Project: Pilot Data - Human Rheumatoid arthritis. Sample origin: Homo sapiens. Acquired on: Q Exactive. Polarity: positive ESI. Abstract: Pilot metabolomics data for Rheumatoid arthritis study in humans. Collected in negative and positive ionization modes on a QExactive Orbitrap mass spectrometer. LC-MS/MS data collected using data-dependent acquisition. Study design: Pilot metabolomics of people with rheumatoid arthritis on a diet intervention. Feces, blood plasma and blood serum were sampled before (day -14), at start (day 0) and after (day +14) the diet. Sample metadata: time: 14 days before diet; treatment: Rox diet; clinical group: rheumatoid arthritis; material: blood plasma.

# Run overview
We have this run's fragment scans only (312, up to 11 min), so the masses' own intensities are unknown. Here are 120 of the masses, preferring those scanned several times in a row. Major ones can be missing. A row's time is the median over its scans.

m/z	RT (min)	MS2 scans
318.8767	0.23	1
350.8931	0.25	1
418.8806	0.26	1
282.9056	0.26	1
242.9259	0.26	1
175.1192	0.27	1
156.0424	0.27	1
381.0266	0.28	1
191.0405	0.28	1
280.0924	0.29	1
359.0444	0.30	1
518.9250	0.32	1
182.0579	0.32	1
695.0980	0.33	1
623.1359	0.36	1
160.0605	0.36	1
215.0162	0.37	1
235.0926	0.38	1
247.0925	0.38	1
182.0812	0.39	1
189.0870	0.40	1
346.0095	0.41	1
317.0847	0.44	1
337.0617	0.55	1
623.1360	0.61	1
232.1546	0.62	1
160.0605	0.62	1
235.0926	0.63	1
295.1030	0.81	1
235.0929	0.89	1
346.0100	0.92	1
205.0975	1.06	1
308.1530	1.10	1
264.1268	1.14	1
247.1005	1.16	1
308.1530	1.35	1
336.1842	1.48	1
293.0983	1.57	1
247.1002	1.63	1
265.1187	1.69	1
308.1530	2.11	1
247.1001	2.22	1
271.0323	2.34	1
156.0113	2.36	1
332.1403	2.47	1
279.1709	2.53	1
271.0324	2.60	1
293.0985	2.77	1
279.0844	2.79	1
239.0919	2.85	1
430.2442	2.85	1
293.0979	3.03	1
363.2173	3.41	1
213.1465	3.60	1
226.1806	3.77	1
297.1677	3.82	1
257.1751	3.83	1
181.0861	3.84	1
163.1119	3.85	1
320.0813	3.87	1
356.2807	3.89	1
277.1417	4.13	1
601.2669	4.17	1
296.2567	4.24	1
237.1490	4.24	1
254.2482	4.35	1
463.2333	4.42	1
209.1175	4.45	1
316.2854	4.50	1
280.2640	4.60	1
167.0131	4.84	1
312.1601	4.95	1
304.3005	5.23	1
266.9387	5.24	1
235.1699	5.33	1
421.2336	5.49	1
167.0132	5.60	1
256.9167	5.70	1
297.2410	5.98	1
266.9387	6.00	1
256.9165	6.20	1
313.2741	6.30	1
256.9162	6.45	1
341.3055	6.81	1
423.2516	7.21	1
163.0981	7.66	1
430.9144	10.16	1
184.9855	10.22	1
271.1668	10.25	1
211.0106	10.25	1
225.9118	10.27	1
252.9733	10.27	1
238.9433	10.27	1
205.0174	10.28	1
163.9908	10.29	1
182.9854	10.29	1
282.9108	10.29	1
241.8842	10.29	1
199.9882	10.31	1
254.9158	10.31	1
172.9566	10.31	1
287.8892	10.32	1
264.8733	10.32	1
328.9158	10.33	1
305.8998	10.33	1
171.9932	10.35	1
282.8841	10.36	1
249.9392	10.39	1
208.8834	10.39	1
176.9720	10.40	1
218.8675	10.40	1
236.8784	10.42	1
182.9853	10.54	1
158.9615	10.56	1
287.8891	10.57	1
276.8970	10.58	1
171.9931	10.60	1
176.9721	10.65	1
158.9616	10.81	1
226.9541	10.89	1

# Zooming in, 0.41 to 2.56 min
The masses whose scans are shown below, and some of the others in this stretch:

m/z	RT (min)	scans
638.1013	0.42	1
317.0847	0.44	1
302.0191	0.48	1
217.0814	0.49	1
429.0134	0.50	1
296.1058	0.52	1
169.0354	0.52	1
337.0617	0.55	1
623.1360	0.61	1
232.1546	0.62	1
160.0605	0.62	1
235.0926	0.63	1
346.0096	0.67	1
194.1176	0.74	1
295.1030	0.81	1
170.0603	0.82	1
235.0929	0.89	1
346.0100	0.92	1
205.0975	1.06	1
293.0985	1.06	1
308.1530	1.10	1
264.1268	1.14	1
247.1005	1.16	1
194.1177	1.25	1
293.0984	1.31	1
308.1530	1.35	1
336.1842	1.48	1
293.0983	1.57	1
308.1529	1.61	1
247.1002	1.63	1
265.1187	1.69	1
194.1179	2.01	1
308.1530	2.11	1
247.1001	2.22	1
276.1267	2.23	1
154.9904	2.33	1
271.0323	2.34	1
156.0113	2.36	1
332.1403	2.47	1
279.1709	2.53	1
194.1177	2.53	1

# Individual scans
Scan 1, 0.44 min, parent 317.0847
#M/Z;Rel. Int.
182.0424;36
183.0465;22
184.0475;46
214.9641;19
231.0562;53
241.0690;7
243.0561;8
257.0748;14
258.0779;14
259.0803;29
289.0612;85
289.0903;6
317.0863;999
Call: Ion formula probably C11H18NaO9+. Another ion of the same compound would help confirm this.

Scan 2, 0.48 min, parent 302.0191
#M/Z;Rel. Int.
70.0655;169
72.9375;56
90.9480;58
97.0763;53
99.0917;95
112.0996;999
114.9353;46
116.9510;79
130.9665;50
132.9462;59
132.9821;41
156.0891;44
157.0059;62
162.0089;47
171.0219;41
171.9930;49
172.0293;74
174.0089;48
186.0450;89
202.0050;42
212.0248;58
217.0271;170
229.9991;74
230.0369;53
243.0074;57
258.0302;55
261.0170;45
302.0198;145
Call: By mass alone: 99.0917 C5H11N2+, 97.0763 C5H9N2+, 70.0655 C4H8N+. Often a marker: 70.0655 (proline immonium); isomers are possible.

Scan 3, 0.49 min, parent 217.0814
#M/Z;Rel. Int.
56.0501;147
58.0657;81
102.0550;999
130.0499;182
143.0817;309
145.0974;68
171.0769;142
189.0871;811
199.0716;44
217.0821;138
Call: Mass differences fit CO to 189.0871, CH2O2 to 171.0769, C2H2O3 to 143.0817. Peaks explained: 189.0871 C7H13N2O4+, 143.0817 C6H11N2O2+, 130.0499 C5H8NO3+, 102.0550 C4H8NO2+. Ion C8H13N2O5+, likely [M+H]+ of C8H12N2O5; structure open. Class: Carboxylic acids and derivatives.
Possible structures (probability):
2-[4-(carboxymethyl)-3-oxopiperazin-1-yl]acetic acid, O=C(O)CN1CCN(CC(=O)O)C(=O)C1 as [M+H]+ (0.29)
Ethylenediaminetriacetic acid, O=C(O)CNCCN(CC(=O)O)CC(=O)O as [M+H-H2O]+ (0.18)
something else (0.53)

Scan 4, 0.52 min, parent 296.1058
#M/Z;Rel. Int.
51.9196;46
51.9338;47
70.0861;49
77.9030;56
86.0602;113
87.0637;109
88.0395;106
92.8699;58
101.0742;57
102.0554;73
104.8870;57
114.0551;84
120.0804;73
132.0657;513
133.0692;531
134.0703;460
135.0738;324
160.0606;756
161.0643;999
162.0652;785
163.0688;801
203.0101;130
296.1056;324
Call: By mass alone: 132.0657 C5H10NO3+, 114.0551 C5H8NO2+, 102.0554 C4H8NO2+, 88.0395 C3H6NO2+, 86.0602 C4H8NO+.

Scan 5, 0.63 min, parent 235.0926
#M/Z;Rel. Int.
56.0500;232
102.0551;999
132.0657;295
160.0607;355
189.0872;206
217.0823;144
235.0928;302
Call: Mass differences fit H2O to 217.0823, CH2O2 to 189.0872, C2H5NO2 to 160.0607. Assigned product ions: 217.0823 C8H13N2O5+, 189.0872 C7H13N2O4+, 160.0607 C6H10NO4+, 132.0657 C5H10NO3+, 102.0551 C4H8NO2+, 56.0500 C3H6N+. [M+H]+ of C8H14N2O6, probably Ethylenediaminetriacetic acid, O=C(O)CNCCN(CC(=O)O)CC(=O)O. Class: Carboxylic acids and derivatives.
Possible structures for C8H14N2O6 [M+H]+ (probability):
Ethylenediaminetriacetic acid, O=C(O)CNCCN(CC(=O)O)CC(=O)O (0.71)
something else (0.29)

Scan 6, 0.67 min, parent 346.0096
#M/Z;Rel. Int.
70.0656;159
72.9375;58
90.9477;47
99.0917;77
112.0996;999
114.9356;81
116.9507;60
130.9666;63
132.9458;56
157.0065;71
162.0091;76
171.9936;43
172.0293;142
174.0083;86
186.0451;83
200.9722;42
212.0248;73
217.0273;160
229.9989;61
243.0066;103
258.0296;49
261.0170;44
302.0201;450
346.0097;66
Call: Mass differences fit CO2 to 302.0201. By mass alone: 99.0917 C5H11N2+, 70.0656 C4H8N+. Often a marker: 70.0656 (proline immonium); isomers are possible.

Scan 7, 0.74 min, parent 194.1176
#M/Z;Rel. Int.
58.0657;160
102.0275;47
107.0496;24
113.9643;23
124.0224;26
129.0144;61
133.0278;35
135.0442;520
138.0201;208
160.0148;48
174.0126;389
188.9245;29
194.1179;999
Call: Mass differences fit C3H9N to 135.0442. Tentatively (4-carboxyphenyl)methyl-trimethylazanium, C[N+](C)(C)Cc1ccc(C(=O)O)cc1 (C11H16NO2, [M]+). A better scan would help confirm this.
Possible structures for C11H16NO2 [M]+ (probability):
(4-carboxyphenyl)methyl-trimethylazanium, C[N+](C)(C)Cc1ccc(C(=O)O)cc1 (0.53)
(3-carboxyphenyl)methyl-trimethylazanium, C[N+](C)(C)Cc1cccc(C(=O)O)c1 (0.06)
something else (0.41)

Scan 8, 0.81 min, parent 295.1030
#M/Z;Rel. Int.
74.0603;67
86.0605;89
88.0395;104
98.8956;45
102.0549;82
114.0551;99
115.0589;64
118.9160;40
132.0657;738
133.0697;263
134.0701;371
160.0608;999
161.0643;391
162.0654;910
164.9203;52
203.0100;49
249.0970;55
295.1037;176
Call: By mass alone: 160.0608 C6H10NO4+, 132.0657 C5H10NO3+, 114.0551 C5H8NO2+, 88.0395 C3H6NO2+, 86.0605 C4H8NO+.

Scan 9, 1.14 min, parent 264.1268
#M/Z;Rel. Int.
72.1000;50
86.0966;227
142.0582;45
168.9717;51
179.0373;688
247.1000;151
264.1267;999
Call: Mass differences fit NH3 to 247.1000. Fragment formulas: 247.1000 C14H16ClN2+, 179.0373 C9H8ClN2+, 86.0966 C5H12N+. [M+H]+ of C14H18ClN3, probably Didesethyl Chloroquine, CC(CCCN)Nc1ccnc2cc(Cl)ccc12. Class: Quinolines and derivatives.
Possible structures for C14H18ClN3 [M+H]+ (probability):
Didesethyl Chloroquine, CC(CCCN)Nc1ccnc2cc(Cl)ccc12 (0.83)
something else (0.17)

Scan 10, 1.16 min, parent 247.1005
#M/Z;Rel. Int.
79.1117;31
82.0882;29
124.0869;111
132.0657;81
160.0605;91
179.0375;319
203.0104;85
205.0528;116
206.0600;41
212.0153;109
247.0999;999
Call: Comes out with scan 9, and together they fit one molecule, C14H18ClN3, as [M+H]+ there and [M+H-NH3]+ here. The ion is then C14H16ClN2+.

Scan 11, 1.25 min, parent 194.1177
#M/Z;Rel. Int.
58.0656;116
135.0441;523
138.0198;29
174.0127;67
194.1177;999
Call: Mass differences fit C3H9N to 135.0441. Assigned ions: 135.0441 C8H7O2+, 58.0656 C3H8N+. Ion C11H16NO2+, likely [M]+ of C11H16NO2; structure open.
Possible structures for C11H16NO2 [M]+ (probability):
(4-carboxyphenyl)methyl-trimethylazanium, C[N+](C)(C)Cc1ccc(C(=O)O)cc1 (0.48)
(3-carboxyphenyl)methyl-trimethylazanium, C[N+](C)(C)Cc1cccc(C(=O)O)c1 (0.03)
something else (0.49)

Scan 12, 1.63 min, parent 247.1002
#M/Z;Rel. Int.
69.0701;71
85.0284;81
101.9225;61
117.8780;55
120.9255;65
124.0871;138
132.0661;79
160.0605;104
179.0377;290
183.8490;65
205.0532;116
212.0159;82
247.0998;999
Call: Mass differences fit C3H6 to 205.0532, C5H8 to 179.0377. By mass alone: 85.0284 C4H5O2+, 69.0701 C5H9+.

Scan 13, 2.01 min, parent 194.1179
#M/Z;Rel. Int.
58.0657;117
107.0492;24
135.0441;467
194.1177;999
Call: Mass differences fit C3H9N to 135.0441. Tentatively (4-carboxyphenyl)methyl-trimethylazanium, C[N+](C)(C)Cc1ccc(C(=O)O)cc1 (C11H16NO2, [M]+).
Possible structures for C11H16NO2 [M]+ (probability):
(4-carboxyphenyl)methyl-trimethylazanium, C[N+](C)(C)Cc1ccc(C(=O)O)cc1 (0.58)
(3-carboxyphenyl)methyl-trimethylazanium, C[N+](C)(C)Cc1cccc(C(=O)O)c1 (0.06)
something else (0.36)

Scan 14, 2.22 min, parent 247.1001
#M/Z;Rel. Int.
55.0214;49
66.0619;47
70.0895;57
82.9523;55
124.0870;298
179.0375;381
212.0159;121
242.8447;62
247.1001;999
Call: Mass differences fit C5H8 to 179.0375. Ion formula C14H16ClN2+; adduct and structure open. A better scan would help confirm this.

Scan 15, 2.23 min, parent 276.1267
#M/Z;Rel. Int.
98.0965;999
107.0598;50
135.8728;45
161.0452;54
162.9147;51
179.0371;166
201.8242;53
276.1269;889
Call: Fragment formulas: 179.0371 C9H8ClN2+, 107.0598 C6H7N2+, 98.0965 C6H12N+. Ion formula probably C15H19ClN3+.

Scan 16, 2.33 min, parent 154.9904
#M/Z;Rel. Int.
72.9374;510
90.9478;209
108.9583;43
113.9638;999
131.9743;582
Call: Reads as inorganic or metal-containing ion.

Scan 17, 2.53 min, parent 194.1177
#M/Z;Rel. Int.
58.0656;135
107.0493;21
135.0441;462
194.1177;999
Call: Mass differences fit C3H9N to 135.0441. Assigned product ions: 135.0441 C8H7O2+, 107.0493 C7H7O+, 58.0656 C3H8N+. Tentatively (4-carboxyphenyl)methyl-trimethylazanium, C[N+](C)(C)Cc1ccc(C(=O)O)cc1 (C11H16NO2, [M]+).
Possible structures for C11H16NO2 [M]+ (probability):
(4-carboxyphenyl)methyl-trimethylazanium, C[N+](C)(C)Cc1ccc(C(=O)O)cc1 (0.58)
(3-carboxyphenyl)methyl-trimethylazanium, C[N+](C)(C)Cc1cccc(C(=O)O)c1 (0.06)
something else (0.36)

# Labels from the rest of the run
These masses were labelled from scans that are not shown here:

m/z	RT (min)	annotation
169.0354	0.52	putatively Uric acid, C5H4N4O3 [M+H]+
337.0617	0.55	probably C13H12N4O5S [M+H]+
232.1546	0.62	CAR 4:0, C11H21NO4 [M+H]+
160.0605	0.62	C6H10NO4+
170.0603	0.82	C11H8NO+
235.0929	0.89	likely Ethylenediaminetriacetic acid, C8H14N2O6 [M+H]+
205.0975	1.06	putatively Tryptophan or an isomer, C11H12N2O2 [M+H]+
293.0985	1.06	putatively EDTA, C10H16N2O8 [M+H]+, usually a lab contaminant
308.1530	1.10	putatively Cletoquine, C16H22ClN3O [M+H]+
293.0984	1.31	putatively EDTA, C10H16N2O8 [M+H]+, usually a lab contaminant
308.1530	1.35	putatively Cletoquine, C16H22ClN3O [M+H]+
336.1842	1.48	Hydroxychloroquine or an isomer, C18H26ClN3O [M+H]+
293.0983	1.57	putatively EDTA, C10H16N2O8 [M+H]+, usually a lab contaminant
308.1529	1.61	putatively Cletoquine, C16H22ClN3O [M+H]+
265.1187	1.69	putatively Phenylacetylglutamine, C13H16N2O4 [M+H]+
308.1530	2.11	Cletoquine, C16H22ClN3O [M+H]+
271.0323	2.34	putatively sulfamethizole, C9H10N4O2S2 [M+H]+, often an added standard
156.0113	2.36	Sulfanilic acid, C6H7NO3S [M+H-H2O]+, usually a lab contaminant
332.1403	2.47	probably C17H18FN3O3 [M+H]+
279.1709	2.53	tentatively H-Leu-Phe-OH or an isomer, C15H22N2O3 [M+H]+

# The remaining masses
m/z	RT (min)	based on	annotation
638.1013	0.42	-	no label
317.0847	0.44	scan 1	tentatively C11H18NaO9+
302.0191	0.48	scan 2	no label
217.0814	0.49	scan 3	probably C8H12N2O5 [M+H]+
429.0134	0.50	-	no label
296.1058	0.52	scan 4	no label
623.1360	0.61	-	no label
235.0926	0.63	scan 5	likely Ethylenediaminetriacetic acid, C8H14N2O6 [M+H]+
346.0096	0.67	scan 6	no label
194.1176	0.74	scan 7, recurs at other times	tentatively (4-carboxyphenyl)methyl-trimethylazanium, C11H16NO2 [M]+, usually a lab contaminant (perhaps background, or a peak's tail)
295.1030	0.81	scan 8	no label
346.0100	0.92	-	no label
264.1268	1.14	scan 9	likely Didesethyl Chloroquine, C14H18ClN3 [M+H]+
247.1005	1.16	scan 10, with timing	probably [M+H-NH3]+ of the molecule that gives 264.1268 (likely Didesethyl Chloroquine)
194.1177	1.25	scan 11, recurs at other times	probably C11H16NO2 [M]+ (perhaps background, or a peak's tail)
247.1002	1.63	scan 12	no label
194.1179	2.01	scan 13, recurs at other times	tentatively (4-carboxyphenyl)methyl-trimethylazanium, C11H16NO2 [M]+, usually a lab contaminant (perhaps background, or a peak's tail)
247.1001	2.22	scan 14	probably C14H16ClN2+
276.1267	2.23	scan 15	tentatively C15H19ClN3+
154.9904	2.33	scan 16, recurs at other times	probably an inorganic or metal-containing ion (perhaps background, or a peak's tail)
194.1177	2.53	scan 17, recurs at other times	tentatively (4-carboxyphenyl)methyl-trimethylazanium, C11H16NO2 [M]+, usually a lab contaminant (perhaps background, or a peak's tail)

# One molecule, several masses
- At 1.14 min, 2 masses probably come from one molecule, likely Didesethyl Chloroquine (C14H18ClN3): 264.1268 [M+H]+ and 247.1005 [M+H-NH3]+.